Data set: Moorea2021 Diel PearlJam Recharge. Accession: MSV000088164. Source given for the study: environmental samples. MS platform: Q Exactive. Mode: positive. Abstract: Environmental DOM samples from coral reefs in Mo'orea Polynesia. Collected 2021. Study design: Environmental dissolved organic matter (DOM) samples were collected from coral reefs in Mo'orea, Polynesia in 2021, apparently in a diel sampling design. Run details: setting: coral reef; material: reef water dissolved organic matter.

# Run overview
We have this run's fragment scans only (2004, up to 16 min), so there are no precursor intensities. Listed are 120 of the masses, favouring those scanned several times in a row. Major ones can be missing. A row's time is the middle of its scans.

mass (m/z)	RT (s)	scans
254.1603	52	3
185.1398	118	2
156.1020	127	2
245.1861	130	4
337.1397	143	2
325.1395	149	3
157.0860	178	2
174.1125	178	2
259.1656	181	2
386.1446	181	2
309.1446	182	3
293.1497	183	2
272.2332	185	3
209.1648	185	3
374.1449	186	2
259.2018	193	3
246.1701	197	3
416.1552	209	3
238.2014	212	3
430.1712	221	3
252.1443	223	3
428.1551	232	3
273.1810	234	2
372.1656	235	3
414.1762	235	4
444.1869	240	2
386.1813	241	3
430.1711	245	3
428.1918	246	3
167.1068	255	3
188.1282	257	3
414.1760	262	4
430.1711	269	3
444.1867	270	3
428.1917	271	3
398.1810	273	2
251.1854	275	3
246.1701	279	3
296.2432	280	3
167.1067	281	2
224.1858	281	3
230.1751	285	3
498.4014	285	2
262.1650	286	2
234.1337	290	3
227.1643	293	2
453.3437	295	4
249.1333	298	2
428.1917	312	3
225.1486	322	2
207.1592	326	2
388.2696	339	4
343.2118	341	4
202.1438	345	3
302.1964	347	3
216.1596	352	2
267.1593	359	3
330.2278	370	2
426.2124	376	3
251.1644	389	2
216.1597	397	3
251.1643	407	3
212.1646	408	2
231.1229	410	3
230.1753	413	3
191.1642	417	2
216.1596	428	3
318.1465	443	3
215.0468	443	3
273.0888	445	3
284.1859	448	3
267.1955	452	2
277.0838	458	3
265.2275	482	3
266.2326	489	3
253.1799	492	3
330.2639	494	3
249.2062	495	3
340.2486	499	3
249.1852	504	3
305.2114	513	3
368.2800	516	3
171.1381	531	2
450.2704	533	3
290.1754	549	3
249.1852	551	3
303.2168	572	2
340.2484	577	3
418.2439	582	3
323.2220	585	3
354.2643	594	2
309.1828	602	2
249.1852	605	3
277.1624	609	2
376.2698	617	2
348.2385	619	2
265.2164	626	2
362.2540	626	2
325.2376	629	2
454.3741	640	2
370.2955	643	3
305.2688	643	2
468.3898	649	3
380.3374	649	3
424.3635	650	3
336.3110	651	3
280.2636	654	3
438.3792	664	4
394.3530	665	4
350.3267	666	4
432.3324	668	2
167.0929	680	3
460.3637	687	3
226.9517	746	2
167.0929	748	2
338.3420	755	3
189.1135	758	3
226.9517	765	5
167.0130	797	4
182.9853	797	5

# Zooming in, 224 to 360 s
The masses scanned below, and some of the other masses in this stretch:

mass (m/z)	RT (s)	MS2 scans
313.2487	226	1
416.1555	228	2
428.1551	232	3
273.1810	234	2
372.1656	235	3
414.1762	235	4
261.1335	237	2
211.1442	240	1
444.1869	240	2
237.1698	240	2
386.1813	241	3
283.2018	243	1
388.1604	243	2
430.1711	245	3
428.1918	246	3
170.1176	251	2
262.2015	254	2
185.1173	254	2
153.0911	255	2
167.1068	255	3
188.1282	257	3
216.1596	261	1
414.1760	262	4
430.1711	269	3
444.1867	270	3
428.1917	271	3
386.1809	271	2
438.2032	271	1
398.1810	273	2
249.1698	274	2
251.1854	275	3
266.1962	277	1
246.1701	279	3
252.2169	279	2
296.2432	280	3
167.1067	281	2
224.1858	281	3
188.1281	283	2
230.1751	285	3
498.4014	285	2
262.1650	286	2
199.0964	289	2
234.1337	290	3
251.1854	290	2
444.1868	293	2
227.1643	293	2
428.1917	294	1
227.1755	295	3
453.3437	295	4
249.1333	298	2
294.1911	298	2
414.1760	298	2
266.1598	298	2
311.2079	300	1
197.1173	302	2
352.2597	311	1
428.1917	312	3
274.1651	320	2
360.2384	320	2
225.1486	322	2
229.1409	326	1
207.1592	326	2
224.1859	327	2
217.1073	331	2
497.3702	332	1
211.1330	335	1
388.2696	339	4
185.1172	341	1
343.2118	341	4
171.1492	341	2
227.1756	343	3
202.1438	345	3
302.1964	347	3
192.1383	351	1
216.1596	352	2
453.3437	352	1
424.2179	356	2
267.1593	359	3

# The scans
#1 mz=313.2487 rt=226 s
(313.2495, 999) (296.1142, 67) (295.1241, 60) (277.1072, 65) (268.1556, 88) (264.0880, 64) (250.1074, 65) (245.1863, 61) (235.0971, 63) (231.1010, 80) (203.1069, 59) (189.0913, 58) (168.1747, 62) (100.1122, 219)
Best ion formula, uncertain: C17H33N2O3+. This scan alone may not settle the call.

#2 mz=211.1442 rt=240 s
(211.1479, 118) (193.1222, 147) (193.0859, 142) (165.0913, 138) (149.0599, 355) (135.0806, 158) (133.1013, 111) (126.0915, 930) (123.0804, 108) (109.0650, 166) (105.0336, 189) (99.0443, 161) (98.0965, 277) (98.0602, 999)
Ion C11H19N2O2+, likely [M+H]+ of C11H18N2O2; structure open. Confidence 0.76.
Peak formulas, by exact mass: 98.0602 C5H8NO+ | 98.0965 C6H12N+ | 99.0443 C5H7O2+ | 105.0336 C7H5O+ | 109.0650 C7H9O+ | 123.0804 C8H11O+ | 126.0915 C7H12NO+ | 133.1013 C10H13+ | 135.0806 C9H11O+ | 165.0913 C10H13O2+

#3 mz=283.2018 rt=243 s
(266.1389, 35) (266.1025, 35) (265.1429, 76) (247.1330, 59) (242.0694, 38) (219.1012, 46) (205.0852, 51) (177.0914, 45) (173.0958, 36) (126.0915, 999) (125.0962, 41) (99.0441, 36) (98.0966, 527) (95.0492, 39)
Ion C15H27N2O3+, likely [M+H]+ of C15H26N2O3; structure open. Confidence 0.72.
Peak formulas, by exact mass: 98.0966 C6H12N+ | 125.0962 C8H13O+ | 126.0915 C7H12NO+

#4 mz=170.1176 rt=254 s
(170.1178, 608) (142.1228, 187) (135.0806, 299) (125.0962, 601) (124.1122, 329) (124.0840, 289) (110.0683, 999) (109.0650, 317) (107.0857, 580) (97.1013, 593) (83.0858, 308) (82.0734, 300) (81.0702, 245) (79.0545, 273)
The ion is C9H16NO2+. Confidence 1.00.
Peak formulas, by exact mass: 79.0545 C6H7+ | 81.0702 C6H9+ | 83.0858 C6H11+ | 97.1013 C7H13+ | 107.0857 C8H11+ | 109.0650 C7H9O+ | 124.1122 C8H14N+ | 125.0962 C8H13O+ | 135.0806 C9H11O+ | 142.1228 C8H16NO+ | 170.1178 precursor

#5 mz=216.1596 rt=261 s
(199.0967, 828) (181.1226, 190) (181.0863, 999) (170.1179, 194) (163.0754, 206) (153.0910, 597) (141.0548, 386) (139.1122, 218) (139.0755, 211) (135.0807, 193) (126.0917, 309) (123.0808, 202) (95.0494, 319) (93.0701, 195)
Best ion formula, uncertain: C11H22NO3+. Confidence 0.90.
Peak formulas, by exact mass: 93.0701 C7H9+ | 95.0494 C6H7O+ | 123.0808 C8H11O+ | 135.0807 C9H11O+ | 139.0755 C8H11O2+ | 139.1122 C9H15O+ | 153.0910 C9H13O2+ | 170.1179 C9H16NO2+ | 181.1226 C11H17O2+

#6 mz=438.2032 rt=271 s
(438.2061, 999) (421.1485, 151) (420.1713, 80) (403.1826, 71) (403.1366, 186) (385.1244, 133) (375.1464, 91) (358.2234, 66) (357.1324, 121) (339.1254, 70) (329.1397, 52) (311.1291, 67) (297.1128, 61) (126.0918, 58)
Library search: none. Formula: undetermined. By mass alone: 126.0918 C7H12NO+.

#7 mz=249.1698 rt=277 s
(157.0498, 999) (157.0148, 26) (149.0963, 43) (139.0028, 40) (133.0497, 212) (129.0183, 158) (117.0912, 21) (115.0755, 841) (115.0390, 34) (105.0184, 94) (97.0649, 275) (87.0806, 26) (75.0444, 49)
Ion C12H25O5+, likely [M+H]+ of C12H24O5; structure open. Confidence 0.85.
Peak formulas, by exact mass: 75.0444 C3H7O2+ | 97.0649 C6H9O+ | 105.0184 C3H5O4+ | 115.0755 C6H11O2+ | 133.0497 C5H9O4+ | 149.0963 C10H13O+

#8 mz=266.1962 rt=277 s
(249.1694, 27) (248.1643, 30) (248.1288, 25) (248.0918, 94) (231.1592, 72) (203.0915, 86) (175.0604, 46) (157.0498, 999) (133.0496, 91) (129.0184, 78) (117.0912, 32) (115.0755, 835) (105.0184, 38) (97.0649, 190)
Comes out with scan 7, and the two masses fit one molecule, C12H24O5, as [M+H]+ there and [M+NH4]+ here. So this ion is probably C12H28NO5+.
Peak formulas, by exact mass: 97.0649 C6H9O+ | 115.0755 C6H11O2+ | 133.0496 C5H9O4+ | 231.1592 C12H23O4+

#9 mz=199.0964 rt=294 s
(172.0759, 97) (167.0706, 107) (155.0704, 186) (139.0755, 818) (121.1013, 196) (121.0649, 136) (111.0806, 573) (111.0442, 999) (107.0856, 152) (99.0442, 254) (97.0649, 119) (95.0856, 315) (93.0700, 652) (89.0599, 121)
The ion is C10H15O4+. Confidence 1.00.
Peak formulas, by exact mass: 89.0599 C4H9O2+ | 93.0700 C7H9+ | 95.0856 C7H11+ | 97.0649 C6H9O+ | 99.0442 C5H7O2+ | 107.0856 C8H11+ | 111.0442 C6H7O2+ | 111.0806 C7H11O+ | 121.0649 C8H9O+ | 121.1013 C9H13+ | 139.0755 C8H11O2+ | 155.0704 C8H11O3+ | 167.0706 C9H11O3+

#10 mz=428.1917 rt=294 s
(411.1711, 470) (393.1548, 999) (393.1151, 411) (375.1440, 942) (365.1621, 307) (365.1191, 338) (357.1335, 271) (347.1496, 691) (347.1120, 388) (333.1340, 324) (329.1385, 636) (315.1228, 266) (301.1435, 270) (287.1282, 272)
Ion C20H30NO9+, likely [M+NH4]+ of C20H26O9; structure open. Confidence 0.98.
Peak formulas, by exact mass: 287.1282 C17H19O4+ | 301.1435 C18H21O4+ | 315.1228 C18H19O5+ | 329.1385 C19H21O5+ | 333.1340 C18H21O6+ | 347.1120 C18H19O7+ | 347.1496 C19H23O6+ | 357.1335 C20H21O6+ | 375.1440 C20H23O7+ | 393.1548 C20H25O8+

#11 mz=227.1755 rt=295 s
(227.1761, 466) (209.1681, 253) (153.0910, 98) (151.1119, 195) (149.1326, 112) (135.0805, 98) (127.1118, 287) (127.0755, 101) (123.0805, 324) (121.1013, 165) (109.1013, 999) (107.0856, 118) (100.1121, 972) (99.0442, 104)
The ion is C12H23N2O2+. Confidence 0.93.
Peak formulas, by exact mass: 99.0442 C5H7O2+ | 100.1121 C6H14N+ | 107.0856 C8H11+ | 109.1013 C8H13+ | 121.1013 C9H13+ | 123.0805 C8H11O+ | 127.0755 C7H11O2+ | 127.1118 C8H15O+ | 135.0805 C9H11O+ | 149.1326 C11H17+ | 151.1119 C10H15O+ | 153.0910 C9H13O2+ | 227.1761 precursor

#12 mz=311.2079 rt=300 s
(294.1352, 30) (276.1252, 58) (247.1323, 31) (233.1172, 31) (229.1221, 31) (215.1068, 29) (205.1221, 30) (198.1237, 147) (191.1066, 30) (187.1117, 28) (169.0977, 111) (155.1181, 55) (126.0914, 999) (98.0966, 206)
Best ion formula, uncertain: C15H27N4O3+. Confidence 0.56.
Peak formulas, by exact mass: 98.0966 C6H12N+ | 126.0914 C7H12NO+ | 155.1181 C8H15N2O+ | 169.0977 C8H13N2O2+ | 198.1237 C9H16N3O2+

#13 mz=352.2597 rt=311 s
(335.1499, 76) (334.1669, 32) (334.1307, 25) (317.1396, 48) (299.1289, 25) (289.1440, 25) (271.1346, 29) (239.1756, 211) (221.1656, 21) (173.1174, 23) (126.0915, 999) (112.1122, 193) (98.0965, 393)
Best ion formula, uncertain: C19H34N3O3+. Confidence 0.75.
Peak formulas, by exact mass: 98.0965 C6H12N+ | 112.1122 C7H14N+ | 126.0915 C7H12NO+ | 239.1756 C13H23N2O2+

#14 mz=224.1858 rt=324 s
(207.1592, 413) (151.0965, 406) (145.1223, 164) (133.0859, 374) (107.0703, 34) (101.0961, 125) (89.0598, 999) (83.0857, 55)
Triethylene glycol monobutyl ether, CCCCOCCOCCOCCO; C10H22O4, [M+NH4]+. No standard was run. Confidence 0.96.
Peak formulas, by exact mass: 83.0857 C6H11+ | 89.0598 C4H9O2+ (*CCOCCO) | 101.0961 C6H13O+ (*CCOCCCC) | 145.1223 C8H17O2+ (*CCOCCOCCCC) | 151.0965 C6H15O4+ (*OCCOCCOCCO) | 207.1592 C10H23O4+
Candidates for C10H22O4 [M+NH4]+, with the chance of each: 0.96 Triethylene glycol monobutyl ether, CCCCOCCOCCOCCO | 0.04 other

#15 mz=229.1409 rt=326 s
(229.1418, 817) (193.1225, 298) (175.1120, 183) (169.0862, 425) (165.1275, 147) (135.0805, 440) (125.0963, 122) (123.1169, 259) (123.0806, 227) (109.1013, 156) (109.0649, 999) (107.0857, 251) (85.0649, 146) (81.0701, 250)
Elutes with scan 14, and the two masses fit one molecule, C10H22O4, as [M+NH4]+ there and [M+Na]+ here. [M+Na]+ of C10H22O4; a weak lead is Triethylene glycol monobutyl ether, CCCCOCCOCCOCCO or something close to it. Confidence 0.63. Likely class: Organooxygen compounds. Another ion of the same compound would help confirm this.
Peak formulas, by exact mass: 81.0701 C6H9+ | 85.0649 C5H9O+ | 107.0857 C8H11+ | 109.0649 C7H9O+ | 109.1013 C8H13+ | 123.0806 C8H11O+ | 123.1169 C9H15+ | 125.0963 C8H13O+ | 229.1418 precursor

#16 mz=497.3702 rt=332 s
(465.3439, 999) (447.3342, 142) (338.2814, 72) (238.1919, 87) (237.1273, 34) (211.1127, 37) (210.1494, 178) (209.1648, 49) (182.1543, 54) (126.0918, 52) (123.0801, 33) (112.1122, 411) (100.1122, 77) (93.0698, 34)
Best ion formula, uncertain: C26H49N4O5+. Confidence 0.71.
Peak formulas, by exact mass: 100.1122 C6H14N+ | 112.1122 C7H14N+ | 126.0918 C7H12NO+ | 182.1543 C11H20NO+ | 209.1648 C12H21N2O+ | 210.1494 C12H20NO2+ | 238.1919 C13H24N3O+ | 338.2814 C19H36N3O2+ | 447.3342 C25H43N4O3+ | 465.3439 C25H45N4O4+

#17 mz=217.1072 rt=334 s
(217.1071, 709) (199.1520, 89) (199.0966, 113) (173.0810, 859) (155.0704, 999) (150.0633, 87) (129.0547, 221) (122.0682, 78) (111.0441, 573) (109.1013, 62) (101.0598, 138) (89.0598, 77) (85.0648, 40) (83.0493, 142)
The ion is C10H17O5+. Confidence 0.99.
Peak formulas, by exact mass: 83.0493 C5H7O+ | 85.0648 C5H9O+ | 89.0598 C4H9O2+ | 101.0598 C5H9O2+ | 109.1013 C8H13+ | 111.0441 C6H7O2+ | 129.0547 C6H9O3+ | 155.0704 C8H11O3+ | 173.0810 C8H13O4+ | 199.0966 C10H15O4+ | 217.1071 precursor

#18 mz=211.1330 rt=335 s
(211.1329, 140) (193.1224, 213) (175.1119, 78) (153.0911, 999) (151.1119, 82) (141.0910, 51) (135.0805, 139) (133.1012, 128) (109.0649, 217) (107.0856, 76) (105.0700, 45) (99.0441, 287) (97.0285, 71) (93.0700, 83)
The ion is C12H19O3+. Confidence 1.00.
Peak formulas, by exact mass: 93.0700 C7H9+ | 97.0285 C5H5O2+ | 99.0441 C5H7O2+ | 105.0700 C8H9+ | 107.0856 C8H11+ | 109.0649 C7H9O+ | 133.1012 C10H13+ | 135.0805 C9H11O+ | 141.0910 C8H13O2+ | 151.1119 C10H15O+ | 153.0911 C9H13O2+ | 175.1119 C12H15O+ | 193.1224 C12H17O2+ | 211.1329 precursor

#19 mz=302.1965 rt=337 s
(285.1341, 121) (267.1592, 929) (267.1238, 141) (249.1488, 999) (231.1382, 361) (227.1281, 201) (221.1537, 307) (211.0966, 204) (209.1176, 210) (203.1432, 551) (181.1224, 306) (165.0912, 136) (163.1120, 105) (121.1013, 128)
Ion C15H28NO5+, likely [M+NH4]+ of C15H24O5; structure open. Confidence 0.99.
Peak formulas, by exact mass: 121.1013 C9H13+ | 163.1120 C11H15O+ | 165.0912 C10H13O2+ | 181.1224 C11H17O2+ | 203.1432 C14H19O+ | 209.1176 C12H17O3+ | 221.1537 C14H21O2+ | 227.1281 C12H19O4+ | 231.1382 C15H19O2+ | 249.1488 C15H21O3+ | 267.1592 C15H23O4+

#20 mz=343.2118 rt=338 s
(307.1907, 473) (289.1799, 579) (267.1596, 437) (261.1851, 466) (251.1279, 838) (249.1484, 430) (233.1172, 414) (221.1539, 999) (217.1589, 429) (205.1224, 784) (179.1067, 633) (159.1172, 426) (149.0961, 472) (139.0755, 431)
Ion C18H31O6+, likely [M+H]+ of C18H30O6; structure open. Confidence 0.91.
Peak formulas, by exact mass: 139.0755 C8H11O2+ | 149.0961 C10H13O+ | 159.1172 C12H15+ | 179.1067 C11H15O2+ | 217.1589 C15H21O+ | 221.1539 C14H21O2+ | 249.1484 C15H21O3+ | 261.1851 C17H25O2+ | 267.1596 C15H23O4+ | 289.1799 C18H25O3+ | 307.1907 C18H27O4+

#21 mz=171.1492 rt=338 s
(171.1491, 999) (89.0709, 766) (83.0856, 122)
Ion C9H19N2O+, likely [M+H]+ of C9H18N2O; structure open. Confidence 0.94.
Peak formulas, by exact mass: 83.0856 C6H11+ | 89.0709 C3H9N2O+ | 171.1491 precursor
Candidates for C9H18N2O [M+H]+, with the chance of each: 0.08 2-amino-N-cyclohexylpropanamide, CC(N)C(=O)NC1CCCCC1 | 0.04 2-(methylamino)-N-(1-methylcyclopentyl)acetamide, CNCC(=O)NC1(C)CCCC1 | 0.04 1-Cyclohexyl-3-ethylurea, CCNC(=O)NC1CCCCC1 | 0.84 other

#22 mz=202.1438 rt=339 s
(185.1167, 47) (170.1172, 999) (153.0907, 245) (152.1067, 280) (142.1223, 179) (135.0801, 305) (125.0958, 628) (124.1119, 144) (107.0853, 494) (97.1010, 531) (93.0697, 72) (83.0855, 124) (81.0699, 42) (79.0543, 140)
The ion is C10H20NO3+. Confidence 1.00.
Peak formulas, by exact mass: 79.0543 C6H7+ | 81.0699 C6H9+ | 83.0855 C6H11+ | 93.0697 C7H9+ | 97.1010 C7H13+ | 107.0853 C8H11+ | 124.1119 C8H14N+ | 125.0958 C8H13O+ | 135.0801 C9H11O+ | 142.1223 C8H16NO+ | 152.1067 C9H14NO+ | 153.0907 C9H13O2+ | 170.1172 C9H16NO2+ | 185.1167 C10H17O3+

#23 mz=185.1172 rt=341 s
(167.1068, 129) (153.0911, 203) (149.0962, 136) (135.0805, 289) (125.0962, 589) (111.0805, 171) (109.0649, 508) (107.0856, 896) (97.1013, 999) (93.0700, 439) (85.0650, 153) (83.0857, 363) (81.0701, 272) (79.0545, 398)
The ion is C10H17O3+. Confidence 1.00.
Peak formulas, by exact mass: 79.0545 C6H7+ | 81.0701 C6H9+ | 83.0857 C6H11+ | 85.0650 C5H9O+ | 93.0700 C7H9+ | 97.1013 C7H13+ | 107.0856 C8H11+ | 109.0649 C7H9O+ | 111.0805 C7H11O+ | 125.0962 C8H13O+ | 135.0805 C9H11O+ | 149.0962 C10H13O+ | 153.0911 C9H13O2+ | 167.1068 C10H15O2+

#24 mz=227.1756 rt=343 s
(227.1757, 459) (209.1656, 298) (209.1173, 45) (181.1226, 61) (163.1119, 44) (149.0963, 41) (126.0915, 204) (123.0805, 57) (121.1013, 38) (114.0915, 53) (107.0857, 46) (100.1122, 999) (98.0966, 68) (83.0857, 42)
The ion is C12H23N2O2+. Confidence 0.99.
Peak formulas, by exact mass: 83.0857 C6H11+ | 98.0966 C6H12N+ | 100.1122 C6H14N+ | 107.0857 C8H11+ | 114.0915 C6H12NO+ | 123.0805 C8H11O+ | 126.0915 C7H12NO+ | 149.0963 C10H13O+ | 163.1119 C11H15O+ | 181.1226 C11H17O2+ | 209.1656 C12H21N2O+ | 227.1757 precursor

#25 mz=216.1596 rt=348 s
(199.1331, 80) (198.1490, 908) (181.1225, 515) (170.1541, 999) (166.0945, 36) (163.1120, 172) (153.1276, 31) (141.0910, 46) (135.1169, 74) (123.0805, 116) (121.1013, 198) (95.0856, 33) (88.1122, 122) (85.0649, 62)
Ion C11H22NO3+, likely [M+H]+ of C11H21NO3; structure open. Confidence 0.95. Likely class: Fatty Acyls.
Peak formulas, by exact mass: 85.0649 C5H9O+ | 88.1122 C5H14N+ | 121.1013 C9H13+ | 123.0805 C8H11O+ | 135.1169 C10H15+ | 141.0910 C8H13O2+ | 163.1120 C11H15O+ | 170.1541 C10H20NO+ | 181.1225 C11H17O2+ | 198.1490 C11H20NO2+ | 199.1331 C11H19O3+
Candidates for C11H21NO3 [M+H]+, with the chance of each: 0.39 6-oxo-6-(pentylamino)hexanoic acid, CCCCCNC(=O)CCCCC(=O)O | 0.19 6-(3-methylbutylamino)-6-oxohexanoic acid, CC(C)CCNC(=O)CCCCC(=O)O | 0.09 6-(2-methylbutylamino)-6-oxohexanoic acid, CCC(C)CNC(=O)CCCCC(=O)O | 0.33 other

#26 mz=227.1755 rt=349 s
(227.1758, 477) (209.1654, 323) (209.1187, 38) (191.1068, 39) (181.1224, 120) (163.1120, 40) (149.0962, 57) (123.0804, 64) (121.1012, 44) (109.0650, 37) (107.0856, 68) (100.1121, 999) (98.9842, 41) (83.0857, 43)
The ion is C12H23N2O2+. Confidence 1.00.
Peak formulas, by exact mass: 83.0857 C6H11+ | 100.1121 C6H14N+ | 107.0856 C8H11+ | 121.1012 C9H13+ | 123.0804 C8H11O+ | 149.0962 C10H13O+ | 163.1120 C11H15O+ | 181.1224 C11H17O2+ | 209.1654 C12H21N2O+ | 227.1758 precursor

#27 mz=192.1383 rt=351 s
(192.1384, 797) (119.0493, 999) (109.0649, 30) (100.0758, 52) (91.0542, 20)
The ion is C12H18NO+. Confidence 1.00. Likely class: Benzene and substituted derivatives.
Peak formulas, by exact mass: 100.0758 C5H10NO+ | 119.0493 C8H7O+ | 192.1384 precursor

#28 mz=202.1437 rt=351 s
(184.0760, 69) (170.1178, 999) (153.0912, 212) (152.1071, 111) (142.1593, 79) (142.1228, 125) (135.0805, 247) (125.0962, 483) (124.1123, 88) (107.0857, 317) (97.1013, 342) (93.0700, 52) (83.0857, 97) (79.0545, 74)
The ion is C10H20NO3+. Confidence 1.00.
Peak formulas, by exact mass: 79.0545 C6H7+ | 83.0857 C6H11+ | 93.0700 C7H9+ | 97.1013 C7H13+ | 107.0857 C8H11+ | 124.1123 C8H14N+ | 125.0962 C8H13O+ | 135.0805 C9H11O+ | 142.1228 C8H16NO+ | 152.1071 C9H14NO+ | 153.0912 C9H13O2+ | 170.1178 C9H16NO2+

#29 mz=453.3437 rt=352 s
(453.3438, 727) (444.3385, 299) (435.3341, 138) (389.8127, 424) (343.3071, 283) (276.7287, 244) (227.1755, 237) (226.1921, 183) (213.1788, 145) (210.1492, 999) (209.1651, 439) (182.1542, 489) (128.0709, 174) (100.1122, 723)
The ion is C24H45N4O4+. Confidence 1.00.
Peak formulas, by exact mass: 100.1122 C6H14N+ | 128.0709 C6H10NO2+ | 182.1542 C11H20NO+ | 209.1651 C12H21N2O+ | 210.1492 C12H20NO2+ | 226.1921 C12H24N3O+ | 227.1755 C12H23N2O2+ | 343.3071 C18H39N4O2+ | 435.3341 C24H43N4O3+ | 453.3438 precursor

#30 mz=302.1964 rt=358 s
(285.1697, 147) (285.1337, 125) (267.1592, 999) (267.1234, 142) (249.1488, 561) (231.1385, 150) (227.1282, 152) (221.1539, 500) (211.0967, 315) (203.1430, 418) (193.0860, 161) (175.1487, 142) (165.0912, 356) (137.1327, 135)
Ion C15H28NO5+, likely [M+NH4]+ of C15H24O5; structure open. Confidence 0.95.
Peak formulas, by exact mass: 137.1327 C10H17+ | 165.0912 C10H13O2+ | 175.1487 C13H19+ | 203.1430 C14H19O+ | 221.1539 C14H21O2+ | 227.1282 C12H19O4+ | 231.1385 C15H19O2+ | 249.1488 C15H21O3+ | 267.1592 C15H23O4+ | 285.1697 C15H25O5+

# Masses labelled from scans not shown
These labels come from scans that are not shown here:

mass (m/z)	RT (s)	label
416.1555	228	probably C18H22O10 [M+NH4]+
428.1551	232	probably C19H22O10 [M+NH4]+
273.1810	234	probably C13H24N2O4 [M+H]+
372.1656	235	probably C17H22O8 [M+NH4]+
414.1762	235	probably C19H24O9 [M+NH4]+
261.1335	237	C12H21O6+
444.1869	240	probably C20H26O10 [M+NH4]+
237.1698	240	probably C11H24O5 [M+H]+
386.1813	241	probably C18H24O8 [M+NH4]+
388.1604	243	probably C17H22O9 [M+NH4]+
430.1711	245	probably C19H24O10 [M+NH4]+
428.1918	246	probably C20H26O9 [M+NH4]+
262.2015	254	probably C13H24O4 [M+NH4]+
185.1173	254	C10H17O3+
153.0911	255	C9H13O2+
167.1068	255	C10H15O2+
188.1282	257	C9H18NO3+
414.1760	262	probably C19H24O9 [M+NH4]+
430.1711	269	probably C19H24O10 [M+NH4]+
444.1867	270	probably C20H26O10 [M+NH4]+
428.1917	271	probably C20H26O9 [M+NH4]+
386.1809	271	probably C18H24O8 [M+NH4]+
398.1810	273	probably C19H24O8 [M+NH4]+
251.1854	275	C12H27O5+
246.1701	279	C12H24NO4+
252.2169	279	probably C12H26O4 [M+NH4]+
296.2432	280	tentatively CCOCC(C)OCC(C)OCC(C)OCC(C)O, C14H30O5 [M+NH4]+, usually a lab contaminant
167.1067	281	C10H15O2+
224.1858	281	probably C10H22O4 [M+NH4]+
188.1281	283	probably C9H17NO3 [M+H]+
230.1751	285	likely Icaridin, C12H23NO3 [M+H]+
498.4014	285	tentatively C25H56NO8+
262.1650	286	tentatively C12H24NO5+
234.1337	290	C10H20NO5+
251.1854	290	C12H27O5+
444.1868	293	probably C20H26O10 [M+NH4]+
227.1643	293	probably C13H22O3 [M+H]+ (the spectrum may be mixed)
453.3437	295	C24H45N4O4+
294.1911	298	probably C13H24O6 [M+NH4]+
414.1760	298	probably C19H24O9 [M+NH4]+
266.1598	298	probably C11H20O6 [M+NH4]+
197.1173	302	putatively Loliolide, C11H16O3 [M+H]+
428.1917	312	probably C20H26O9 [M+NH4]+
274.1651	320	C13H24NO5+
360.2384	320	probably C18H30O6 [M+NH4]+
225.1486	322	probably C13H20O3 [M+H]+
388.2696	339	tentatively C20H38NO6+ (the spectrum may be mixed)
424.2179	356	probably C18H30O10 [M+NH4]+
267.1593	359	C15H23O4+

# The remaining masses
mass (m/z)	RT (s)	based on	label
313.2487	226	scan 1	tentatively C17H33N2O3+
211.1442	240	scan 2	probably C11H18N2O2 [M+H]+
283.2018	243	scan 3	probably C15H26N2O3 [M+H]+
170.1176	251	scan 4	C9H16NO2+
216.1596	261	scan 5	tentatively C11H22NO3+
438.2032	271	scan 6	unknown
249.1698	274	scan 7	probably C12H24O5 [M+H]+
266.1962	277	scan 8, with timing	probably [M+NH4]+ of the molecule that gives 249.1698 (C12H24O5)
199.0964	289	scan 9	C10H15O4+
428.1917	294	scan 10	probably C20H26O9 [M+NH4]+
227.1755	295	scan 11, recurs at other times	C12H23N2O2+ (perhaps background, or a peak's tail)
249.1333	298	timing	probably [M+H]+ of the molecule that gives 266.1598 (C11H20O6)
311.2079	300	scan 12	tentatively C15H27N4O3+
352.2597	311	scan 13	tentatively C19H34N3O3+
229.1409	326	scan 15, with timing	probably [M+Na]+ of the molecule that gives 224.1859 (Triethylene glycol monobutyl ether), usually a lab contaminant
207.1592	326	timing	probably [M+H]+ of the molecule that gives 224.1859 (Triethylene glycol monobutyl ether), usually a lab contaminant
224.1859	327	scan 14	Triethylene glycol monobutyl ether, C10H22O4 [M+NH4]+, usually a lab contaminant
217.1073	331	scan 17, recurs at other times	C10H17O5+ (perhaps background, or a peak's tail)
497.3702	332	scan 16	tentatively C26H49N4O5+
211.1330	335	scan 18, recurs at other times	C12H19O3+ (perhaps background, or a peak's tail)
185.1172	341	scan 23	C10H17O3+
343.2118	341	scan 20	probably C18H30O6 [M+H]+
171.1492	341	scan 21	probably C9H18N2O [M+H]+
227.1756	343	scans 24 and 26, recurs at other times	C12H23N2O2+ (perhaps background, or a peak's tail)
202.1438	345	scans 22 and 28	C10H20NO3+
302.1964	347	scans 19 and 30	probably C15H24O5 [M+NH4]+
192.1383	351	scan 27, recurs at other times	C12H18NO+ (perhaps background, or a peak's tail)
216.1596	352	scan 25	probably C11H21NO3 [M+H]+
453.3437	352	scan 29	C24H45N4O4+

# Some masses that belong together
- At 274 s, 2 masses probably come from one molecule, C12H24O5: 249.1698 [M+H]+ and 266.1962 [M+NH4]+.
- At 298 s, 2 masses probably come from one molecule, C11H20O6: 266.1598 [M+NH4]+ and 249.1333 [M+H]+.
- At 327 s, 3 masses probably come from one molecule, Triethylene glycol monobutyl ether (C10H22O4), usually a lab contaminant: 224.1859 [M+NH4]+, 207.1592 [M+H]+ and 229.1409 [M+Na]+.